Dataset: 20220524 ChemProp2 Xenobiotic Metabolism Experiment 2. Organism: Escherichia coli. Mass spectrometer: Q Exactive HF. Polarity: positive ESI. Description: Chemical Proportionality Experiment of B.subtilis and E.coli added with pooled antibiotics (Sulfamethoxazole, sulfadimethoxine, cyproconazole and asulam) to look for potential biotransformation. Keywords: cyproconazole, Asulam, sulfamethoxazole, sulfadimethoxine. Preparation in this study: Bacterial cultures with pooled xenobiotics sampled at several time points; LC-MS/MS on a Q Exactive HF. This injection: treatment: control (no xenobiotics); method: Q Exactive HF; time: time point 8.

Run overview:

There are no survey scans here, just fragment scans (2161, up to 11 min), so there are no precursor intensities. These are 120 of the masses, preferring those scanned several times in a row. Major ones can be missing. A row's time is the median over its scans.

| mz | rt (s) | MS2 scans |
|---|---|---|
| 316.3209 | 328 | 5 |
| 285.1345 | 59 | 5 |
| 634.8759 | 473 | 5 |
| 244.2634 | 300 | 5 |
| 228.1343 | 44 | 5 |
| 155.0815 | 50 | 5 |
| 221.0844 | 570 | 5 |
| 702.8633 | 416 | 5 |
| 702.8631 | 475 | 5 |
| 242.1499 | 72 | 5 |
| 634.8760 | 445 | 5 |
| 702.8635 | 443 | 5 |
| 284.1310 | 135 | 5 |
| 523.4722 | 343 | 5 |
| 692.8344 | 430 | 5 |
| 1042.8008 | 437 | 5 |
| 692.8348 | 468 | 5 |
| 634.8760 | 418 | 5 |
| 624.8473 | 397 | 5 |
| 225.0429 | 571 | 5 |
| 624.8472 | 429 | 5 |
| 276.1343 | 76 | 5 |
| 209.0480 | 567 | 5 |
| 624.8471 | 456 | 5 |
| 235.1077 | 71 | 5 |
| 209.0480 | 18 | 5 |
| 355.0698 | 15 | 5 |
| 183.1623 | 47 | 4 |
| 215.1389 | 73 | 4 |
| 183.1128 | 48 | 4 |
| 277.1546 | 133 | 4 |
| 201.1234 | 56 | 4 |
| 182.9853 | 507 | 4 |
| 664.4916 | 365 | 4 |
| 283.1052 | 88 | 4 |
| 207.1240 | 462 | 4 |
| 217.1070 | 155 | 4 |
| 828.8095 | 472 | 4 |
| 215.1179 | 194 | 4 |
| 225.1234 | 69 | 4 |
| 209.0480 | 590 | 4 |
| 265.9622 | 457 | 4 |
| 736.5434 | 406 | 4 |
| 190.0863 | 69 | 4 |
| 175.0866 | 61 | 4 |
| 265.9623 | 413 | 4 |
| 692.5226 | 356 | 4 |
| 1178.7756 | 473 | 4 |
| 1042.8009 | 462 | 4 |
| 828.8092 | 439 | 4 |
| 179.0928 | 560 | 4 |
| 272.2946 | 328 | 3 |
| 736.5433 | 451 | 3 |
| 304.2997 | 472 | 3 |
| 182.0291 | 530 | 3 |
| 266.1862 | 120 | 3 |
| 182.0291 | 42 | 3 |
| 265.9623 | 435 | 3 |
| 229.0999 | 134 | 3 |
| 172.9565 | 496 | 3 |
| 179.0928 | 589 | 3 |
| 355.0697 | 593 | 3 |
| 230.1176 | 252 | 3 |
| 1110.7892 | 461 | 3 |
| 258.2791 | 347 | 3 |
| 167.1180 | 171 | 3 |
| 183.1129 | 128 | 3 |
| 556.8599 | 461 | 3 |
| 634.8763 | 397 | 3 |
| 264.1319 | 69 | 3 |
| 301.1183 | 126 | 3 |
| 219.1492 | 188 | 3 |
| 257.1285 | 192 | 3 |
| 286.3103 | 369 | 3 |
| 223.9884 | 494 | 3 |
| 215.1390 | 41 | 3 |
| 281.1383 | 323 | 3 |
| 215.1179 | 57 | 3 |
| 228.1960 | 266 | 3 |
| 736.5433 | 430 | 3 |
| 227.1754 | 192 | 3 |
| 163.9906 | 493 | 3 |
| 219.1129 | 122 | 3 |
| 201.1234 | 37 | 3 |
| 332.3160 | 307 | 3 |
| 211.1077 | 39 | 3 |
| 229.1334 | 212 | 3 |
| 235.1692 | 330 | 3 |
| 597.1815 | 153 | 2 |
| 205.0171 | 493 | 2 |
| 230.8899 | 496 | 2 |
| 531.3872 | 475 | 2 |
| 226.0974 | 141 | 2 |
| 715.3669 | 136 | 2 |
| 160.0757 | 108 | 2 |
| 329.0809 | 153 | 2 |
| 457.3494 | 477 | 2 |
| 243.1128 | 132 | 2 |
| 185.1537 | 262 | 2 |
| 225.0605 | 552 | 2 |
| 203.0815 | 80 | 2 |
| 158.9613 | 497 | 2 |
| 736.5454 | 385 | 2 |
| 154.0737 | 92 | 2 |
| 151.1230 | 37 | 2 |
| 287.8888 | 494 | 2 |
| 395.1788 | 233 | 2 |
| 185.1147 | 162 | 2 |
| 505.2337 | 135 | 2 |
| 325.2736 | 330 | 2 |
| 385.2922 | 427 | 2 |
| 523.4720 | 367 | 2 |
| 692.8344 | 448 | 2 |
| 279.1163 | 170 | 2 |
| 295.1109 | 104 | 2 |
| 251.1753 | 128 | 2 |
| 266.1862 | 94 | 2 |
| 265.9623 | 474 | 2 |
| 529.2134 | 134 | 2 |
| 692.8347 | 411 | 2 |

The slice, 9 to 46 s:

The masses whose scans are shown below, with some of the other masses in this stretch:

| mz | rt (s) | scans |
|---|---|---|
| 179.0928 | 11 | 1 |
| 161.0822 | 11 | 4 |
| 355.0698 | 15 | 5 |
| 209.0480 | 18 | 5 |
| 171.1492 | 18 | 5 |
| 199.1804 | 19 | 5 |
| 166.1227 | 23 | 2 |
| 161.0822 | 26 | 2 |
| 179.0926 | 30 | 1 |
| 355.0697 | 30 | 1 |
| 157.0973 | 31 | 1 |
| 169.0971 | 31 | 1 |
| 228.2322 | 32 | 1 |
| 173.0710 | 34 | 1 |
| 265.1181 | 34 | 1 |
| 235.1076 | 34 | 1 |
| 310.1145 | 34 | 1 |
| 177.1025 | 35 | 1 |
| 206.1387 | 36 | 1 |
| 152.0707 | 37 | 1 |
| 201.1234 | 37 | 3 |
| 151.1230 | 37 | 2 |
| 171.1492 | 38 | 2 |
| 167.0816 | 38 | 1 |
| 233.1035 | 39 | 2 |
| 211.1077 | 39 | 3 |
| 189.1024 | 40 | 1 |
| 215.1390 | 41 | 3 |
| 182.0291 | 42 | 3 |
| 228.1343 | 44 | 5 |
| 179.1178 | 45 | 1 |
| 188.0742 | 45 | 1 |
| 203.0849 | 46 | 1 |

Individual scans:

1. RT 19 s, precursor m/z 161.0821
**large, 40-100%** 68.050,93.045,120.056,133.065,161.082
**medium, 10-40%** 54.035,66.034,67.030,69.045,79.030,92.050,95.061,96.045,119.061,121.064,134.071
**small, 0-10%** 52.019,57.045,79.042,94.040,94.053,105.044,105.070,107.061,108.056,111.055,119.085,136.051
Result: Composition C8H9N4+; not identified further.
Peaks: 52.019: C3H2N+; 54.035: C3H4N+; 57.045: C2H5N2+; 66.034: C4H4N+ (loss of C4H5N3); 67.030: C3H3N2+ (loss of C5H6N2); 68.050: C4H6N+ (loss of C4H3N3); 69.045: C3H5N2+ (loss of C5H4N2); 79.030: C4H3N2+ (loss of C4H6N2); 92.050: C6H6N+ (loss of C2H3N3); 93.045: C5H5N2+ (loss of C3H4N2); 94.040: C4H4N3+ (loss of C4H5N); 95.061: C5H7N2+ (loss of C3H2N2); 105.044: C6H5N2+ (loss of C2H4N2); 107.061: C6H7N2+ (loss of C2H2N2); 108.056: C5H6N3+ (loss of C3H3N); 119.061: C7H7N2+ (loss of CH2N2); 120.056: C6H6N3+ (loss of C2H3N); 121.064: C6H7N3+•; 134.071: C7H8N3+ (loss of HCN); 161.082: C8H9N4+ precursor

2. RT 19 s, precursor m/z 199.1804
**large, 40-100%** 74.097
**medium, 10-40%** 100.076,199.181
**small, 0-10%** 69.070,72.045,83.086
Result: Likely formula C11H22N2O ([M+H]+, ion C11H23N2O+). Likely class: Organic carbonic acids and derivatives.
Chance of each structure for C11H22N2O [M+H]+: 3-cyclohexyl-1,1-diethylurea, CCN(CC)C(=O)NC1CCCCC1 (0.20); something else (0.80)
Peaks: 69.070: C5H9+; 72.045: C3H6NO+; 74.097: C4H12N+; 83.086: C6H11+; 100.076: C5H10NO+ (loss of C6H13N); 199.181: C11H23N2O+ precursor

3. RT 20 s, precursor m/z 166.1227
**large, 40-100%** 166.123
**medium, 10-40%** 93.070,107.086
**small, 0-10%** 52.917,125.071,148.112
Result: Composition C10H16NO+; not identified further.
Peaks: 93.070: C7H9+ (loss of C3H7NO); 107.086: C8H11+ (loss of C2H5NO); 148.112: C10H14N+ (loss of H2O); 166.123: C10H16NO+ precursor

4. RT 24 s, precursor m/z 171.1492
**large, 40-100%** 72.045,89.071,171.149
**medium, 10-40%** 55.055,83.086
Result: Likely formula C9H18N2O ([M+H]+, ion C9H19N2O+).
Chance of each structure for C9H18N2O [M+H]+: 3-Cyclohexyl-1,1-dimethylurea, CN(C)C(=O)NC1CCCCC1 (0.28); something else (0.72)
Peaks: 55.055: C4H7+; 72.045: C3H6NO+ (loss of C6H13N); 83.086: C6H11+ (loss of C3H8N2O); 89.071: C3H9N2O+ (loss of C6H10); 171.149: C9H19N2O+ precursor

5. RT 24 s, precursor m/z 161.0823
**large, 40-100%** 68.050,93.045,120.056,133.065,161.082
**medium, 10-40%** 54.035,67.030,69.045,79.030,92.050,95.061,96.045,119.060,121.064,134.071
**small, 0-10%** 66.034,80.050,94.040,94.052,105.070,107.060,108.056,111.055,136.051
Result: Composition C8H9N4+; not identified further.
Peaks: 54.035: C3H4N+; 66.034: C4H4N+ (loss of C4H5N3); 67.030: C3H3N2+ (loss of C5H6N2); 68.050: C4H6N+ (loss of C4H3N3); 69.045: C3H5N2+ (loss of C5H4N2); 79.030: C4H3N2+ (loss of C4H6N2); 80.050: C5H6N+ (loss of C3H3N3); 92.050: C6H6N+ (loss of C2H3N3); 93.045: C5H5N2+ (loss of C3H4N2); 94.040: C4H4N3+ (loss of C4H5N); 95.061: C5H7N2+ (loss of C3H2N2); 107.060: C6H7N2+ (loss of C2H2N2); 108.056: C5H6N3+ (loss of C3H3N); 119.060: C7H7N2+ (loss of CH2N2); 120.056: C6H6N3+ (loss of C2H3N); 121.064: C6H7N3+•; 134.071: C7H8N3+ (loss of HCN); 161.082: C8H9N4+ precursor

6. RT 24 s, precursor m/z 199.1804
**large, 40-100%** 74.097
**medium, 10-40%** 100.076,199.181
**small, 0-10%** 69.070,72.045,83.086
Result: Likely formula C11H22N2O ([M+H]+, ion C11H23N2O+). Likely class: Organic carbonic acids and derivatives.
Chance of each structure for C11H22N2O [M+H]+: 3-cyclohexyl-1,1-diethylurea, CCN(CC)C(=O)NC1CCCCC1 (0.20); something else (0.80)
Peaks: 69.070: C5H9+; 72.045: C3H6NO+; 74.097: C4H12N+; 83.086: C6H11+; 100.076: C5H10NO+ (loss of C6H13N); 199.181: C11H23N2O+ precursor

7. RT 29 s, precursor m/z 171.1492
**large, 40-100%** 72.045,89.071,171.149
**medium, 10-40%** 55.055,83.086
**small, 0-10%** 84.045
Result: Likely formula C9H18N2O ([M+H]+, ion C9H19N2O+).
Chance of each structure for C9H18N2O [M+H]+: 3-Cyclohexyl-1,1-dimethylurea, CN(C)C(=O)NC1CCCCC1 (0.28); something else (0.72)
Peaks: 55.055: C4H7+; 72.045: C3H6NO+ (loss of C6H13N); 83.086: C6H11+ (loss of C3H8N2O); 84.045: C4H6NO+ (loss of C5H13N); 89.071: C3H9N2O+ (loss of C6H10); 171.149: C9H19N2O+ precursor

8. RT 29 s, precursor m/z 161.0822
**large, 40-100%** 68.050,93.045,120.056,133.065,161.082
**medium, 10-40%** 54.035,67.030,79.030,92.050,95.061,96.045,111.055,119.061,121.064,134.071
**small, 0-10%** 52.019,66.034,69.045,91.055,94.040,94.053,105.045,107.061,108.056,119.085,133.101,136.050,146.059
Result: Composition C8H9N4+; not identified further.
Peaks: 52.019: C3H2N+; 54.035: C3H4N+; 66.034: C4H4N+ (loss of C4H5N3); 67.030: C3H3N2+ (loss of C5H6N2); 68.050: C4H6N+ (loss of C4H3N3); 69.045: C3H5N2+ (loss of C5H4N2); 79.030: C4H3N2+ (loss of C4H6N2); 92.050: C6H6N+ (loss of C2H3N3); 93.045: C5H5N2+ (loss of C3H4N2); 94.040: C4H4N3+ (loss of C4H5N); 95.061: C5H7N2+ (loss of C3H2N2); 105.045: C6H5N2+ (loss of C2H4N2); 107.061: C6H7N2+ (loss of C2H2N2); 108.056: C5H6N3+ (loss of C3H3N); 119.061: C7H7N2+ (loss of CH2N2); 120.056: C6H6N3+ (loss of C2H3N); 121.064: C6H7N3+•; 134.071: C7H8N3+ (loss of HCN); 161.082: C8H9N4+ precursor

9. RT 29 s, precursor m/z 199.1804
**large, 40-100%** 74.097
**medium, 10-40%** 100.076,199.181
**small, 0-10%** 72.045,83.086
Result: Likely formula C11H22N2O ([M+H]+, ion C11H23N2O+).
Chance of each structure for C11H22N2O [M+H]+: 3-cyclohexyl-1,1-diethylurea, CCN(CC)C(=O)NC1CCCCC1 (0.20); something else (0.80)
Peaks: 72.045: C3H6NO+; 74.097: C4H12N+; 83.086: C6H11+; 100.076: C5H10NO+ (loss of C6H13N); 199.181: C11H23N2O+ precursor

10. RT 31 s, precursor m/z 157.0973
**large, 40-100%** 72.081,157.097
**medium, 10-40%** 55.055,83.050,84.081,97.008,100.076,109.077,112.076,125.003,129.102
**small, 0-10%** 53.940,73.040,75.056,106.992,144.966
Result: Likely formula C7H12N2O2 ([M+H]+, ion C7H13N2O2+). Likely class: Carboxylic acids and derivatives.
Chance of each structure for C7H12N2O2 [M+H]+: CC(C)C1NC(=O)CNC1=O (0.09); 3-propylpiperazine-2,5-dione, CCCC1NC(=O)CNC1=O (0.04); something else (0.87)
Peaks: 55.055: C4H7+; 72.081: C4H10N+ (loss of C3H3NO2); 73.040: C2H5N2O+ (loss of C5H8O); 75.056: C2H7N2O+ (loss of C5H6O); 83.050: C5H7O+ (loss of C2H6N2O); 84.081: C5H10N+ (loss of C2H3NO2); 100.076: C5H10NO+ (loss of C2H3NO); 109.077: C6H9N2+ (loss of CH4O2); 112.076: C6H10NO+ (loss of CH3NO); 129.102: C6H13N2O+ (loss of CO); 157.097: C7H13N2O2+ precursor

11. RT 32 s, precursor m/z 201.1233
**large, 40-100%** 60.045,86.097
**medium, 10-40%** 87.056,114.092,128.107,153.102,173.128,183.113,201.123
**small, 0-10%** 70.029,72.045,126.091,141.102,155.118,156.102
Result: Likely formula C9H16N2O3 ([M+H]+, ion C9H17N2O3+). Likely class: Carboxylic acids and derivatives.
Peaks: 60.045: C2H6NO+; 70.029: C3H4NO+; 72.045: C3H6NO+; 86.097: C5H12N+; 87.056: C3H7N2O+; 114.092: C6H12NO+ (loss of C3H5NO2); 126.091: C7H12NO+ (loss of C2H5NO2); 128.107: C7H14NO+ (loss of C2H3NO2); 141.102: C7H13N2O+ (loss of C2H4O2); 153.102: C8H13N2O+ (loss of CH4O2); 155.118: C8H15N2O+ (loss of CH2O2); 156.102: C8H14NO2+ (loss of CH3NO); 173.128: C8H17N2O2+ (loss of CO); 183.113: C9H15N2O2+ (loss of H2O); 201.123: C9H17N2O3+ precursor

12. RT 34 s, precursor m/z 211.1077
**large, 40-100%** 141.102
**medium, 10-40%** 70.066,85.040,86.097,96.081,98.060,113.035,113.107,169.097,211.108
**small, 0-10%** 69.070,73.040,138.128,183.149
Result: Composition C10H15N2O3+; not identified further.
Peaks: 69.070: C5H9+; 70.066: C4H8N+; 73.040: C2H5N2O+; 85.040: C3H5N2O+; 86.097: C5H12N+; 96.081: C6H10N+; 98.060: C5H8NO+; 113.035: C4H5N2O2+ (loss of C6H10O); 113.107: C6H13N2+ (loss of C4H2O3); 141.102: C7H13N2O+ (loss of C3H2O2); 169.097: C8H13N2O2+ (loss of C2H2O); 211.108: C10H15N2O3+ precursor

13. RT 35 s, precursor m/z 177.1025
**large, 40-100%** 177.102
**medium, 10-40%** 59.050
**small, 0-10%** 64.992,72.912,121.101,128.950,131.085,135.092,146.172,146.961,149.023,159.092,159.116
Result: Best ion formula, uncertain: C10H13N2O+. A better scan would help confirm this.

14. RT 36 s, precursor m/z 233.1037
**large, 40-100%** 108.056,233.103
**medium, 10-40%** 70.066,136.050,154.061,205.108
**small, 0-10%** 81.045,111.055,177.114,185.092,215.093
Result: Likely formula C11H12N4O2 ([M+H]+, ion C11H13N4O2+). Likely class: Carboxylic acids and derivatives.
Chance of each structure for C11H12N4O2 [M+H]+: O=C1C(=Cc2cnc[nH]2)N=C(O)C2CCCN12 (in silico) (0.21); something else (0.79)
Peaks: 70.066: C4H8N+; 81.045: C4H5N2+; 108.056: C5H6N3+; 111.055: C5H7N2O+; 136.050: C6H6N3O+ (loss of C5H7NO); 154.061: C6H8N3O2+ (loss of C5H5N); 205.108: C10H13N4O+ (loss of CO); 215.093: C11H11N4O+ (loss of H2O); 233.103: C11H13N4O2+ precursor

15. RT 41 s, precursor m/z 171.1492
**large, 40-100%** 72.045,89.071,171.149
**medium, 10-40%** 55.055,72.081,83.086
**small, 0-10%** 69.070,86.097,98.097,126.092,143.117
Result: Likely formula C9H18N2O ([M+H]+, ion C9H19N2O+).
Chance of each structure for C9H18N2O [M+H]+: 3-Cyclohexyl-1,1-dimethylurea, CN(C)C(=O)NC1CCCCC1 (0.38); something else (0.62)
Peaks: 55.055: C4H7+; 69.070: C5H9+; 72.045: C3H6NO+ (loss of C6H13N); 72.081: C4H10N+ (loss of C5H9NO); 83.086: C6H11+ (loss of C3H8N2O); 86.097: C5H12N+ (loss of C4H7NO); 89.071: C3H9N2O+ (loss of C6H10); 98.097: C6H12N+ (loss of C3H7NO); 126.092: C7H12NO+ (loss of C2H7N); 143.117: C7H15N2O+ (loss of C2H4); 171.149: C9H19N2O+ precursor

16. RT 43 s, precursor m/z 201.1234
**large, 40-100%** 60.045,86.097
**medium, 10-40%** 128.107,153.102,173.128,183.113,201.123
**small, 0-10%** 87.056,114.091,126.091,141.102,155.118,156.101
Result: Likely formula C9H16N2O3 ([M+H]+, ion C9H17N2O3+). Likely class: Carboxylic acids and derivatives.
Peaks: 60.045: C2H6NO+; 86.097: C5H12N+; 87.056: C3H7N2O+; 114.091: C6H12NO+ (loss of C3H5NO2); 126.091: C7H12NO+ (loss of C2H5NO2); 128.107: C7H14NO+ (loss of C2H3NO2); 141.102: C7H13N2O+ (loss of C2H4O2); 153.102: C8H13N2O+ (loss of CH4O2); 155.118: C8H15N2O+ (loss of CH2O2); 156.101: C8H14NO2+ (loss of CH3NO); 173.128: C8H17N2O2+ (loss of CO); 183.113: C9H15N2O2+ (loss of H2O); 201.123: C9H17N2O3+ precursor

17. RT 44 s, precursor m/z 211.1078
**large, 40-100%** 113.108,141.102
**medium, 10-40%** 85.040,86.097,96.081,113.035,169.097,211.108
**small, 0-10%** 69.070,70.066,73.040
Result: Composition C10H15N2O3+; not identified further. Likely class: Carboxylic acids and derivatives.
Peaks: 69.070: C5H9+; 70.066: C4H8N+; 73.040: C2H5N2O+; 85.040: C3H5N2O+; 86.097: C5H12N+; 96.081: C6H10N+; 113.035: C4H5N2O2+ (loss of C6H10O); 113.108: C6H13N2+ (loss of C4H2O3); 141.102: C7H13N2O+ (loss of C3H2O2); 169.097: C8H13N2O2+ (loss of C2H2O); 211.108: C10H15N2O3+ precursor

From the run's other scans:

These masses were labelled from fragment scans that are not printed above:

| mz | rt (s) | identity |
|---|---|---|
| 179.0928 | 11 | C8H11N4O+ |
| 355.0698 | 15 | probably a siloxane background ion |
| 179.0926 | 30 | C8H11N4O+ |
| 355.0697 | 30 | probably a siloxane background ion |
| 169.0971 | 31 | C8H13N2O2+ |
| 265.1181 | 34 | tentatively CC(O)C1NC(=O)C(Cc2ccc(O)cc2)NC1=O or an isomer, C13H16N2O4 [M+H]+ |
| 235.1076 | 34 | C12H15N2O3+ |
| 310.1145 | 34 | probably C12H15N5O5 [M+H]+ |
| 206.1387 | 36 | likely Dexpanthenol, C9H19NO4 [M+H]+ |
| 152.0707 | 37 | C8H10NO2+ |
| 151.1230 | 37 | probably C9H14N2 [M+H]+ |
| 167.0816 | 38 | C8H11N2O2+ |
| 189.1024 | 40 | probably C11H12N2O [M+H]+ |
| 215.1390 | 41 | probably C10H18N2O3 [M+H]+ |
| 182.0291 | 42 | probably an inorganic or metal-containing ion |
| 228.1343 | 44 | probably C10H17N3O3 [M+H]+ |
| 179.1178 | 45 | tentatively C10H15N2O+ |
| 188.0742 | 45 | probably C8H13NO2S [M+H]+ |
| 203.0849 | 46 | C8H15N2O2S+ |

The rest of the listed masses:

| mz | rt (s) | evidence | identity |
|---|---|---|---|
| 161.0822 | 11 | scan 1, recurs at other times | C8H9N4+ (perhaps background, or a peak's tail) |
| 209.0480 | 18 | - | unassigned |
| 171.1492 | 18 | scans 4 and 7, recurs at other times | probably C9H18N2O [M+H]+ (perhaps background, or a peak's tail) |
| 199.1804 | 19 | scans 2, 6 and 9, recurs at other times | probably C11H22N2O [M+H]+ (perhaps background, or a peak's tail) |
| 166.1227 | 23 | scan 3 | C10H16NO+ |
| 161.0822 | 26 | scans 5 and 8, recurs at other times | C8H9N4+ (perhaps background, or a peak's tail) |
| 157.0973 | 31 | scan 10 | probably C7H12N2O2 [M+H]+ |
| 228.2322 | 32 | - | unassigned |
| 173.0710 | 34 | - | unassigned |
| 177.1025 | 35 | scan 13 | tentatively C10H13N2O+ |
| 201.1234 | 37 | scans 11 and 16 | probably C9H16N2O3 [M+H]+ |
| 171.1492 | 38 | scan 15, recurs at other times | probably C9H18N2O [M+H]+ (perhaps background, or a peak's tail) |
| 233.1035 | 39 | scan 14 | probably C11H12N4O2 [M+H]+ |
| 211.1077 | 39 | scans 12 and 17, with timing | probably [M+H-NH3]+ of the molecule that gives 228.1343 (C10H17N3O3) |

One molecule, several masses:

- At 44 s, 2 masses probably come from one molecule, C10H17N3O3: 228.1343 [M+H]+ and 211.1077 [M+H-NH3]+.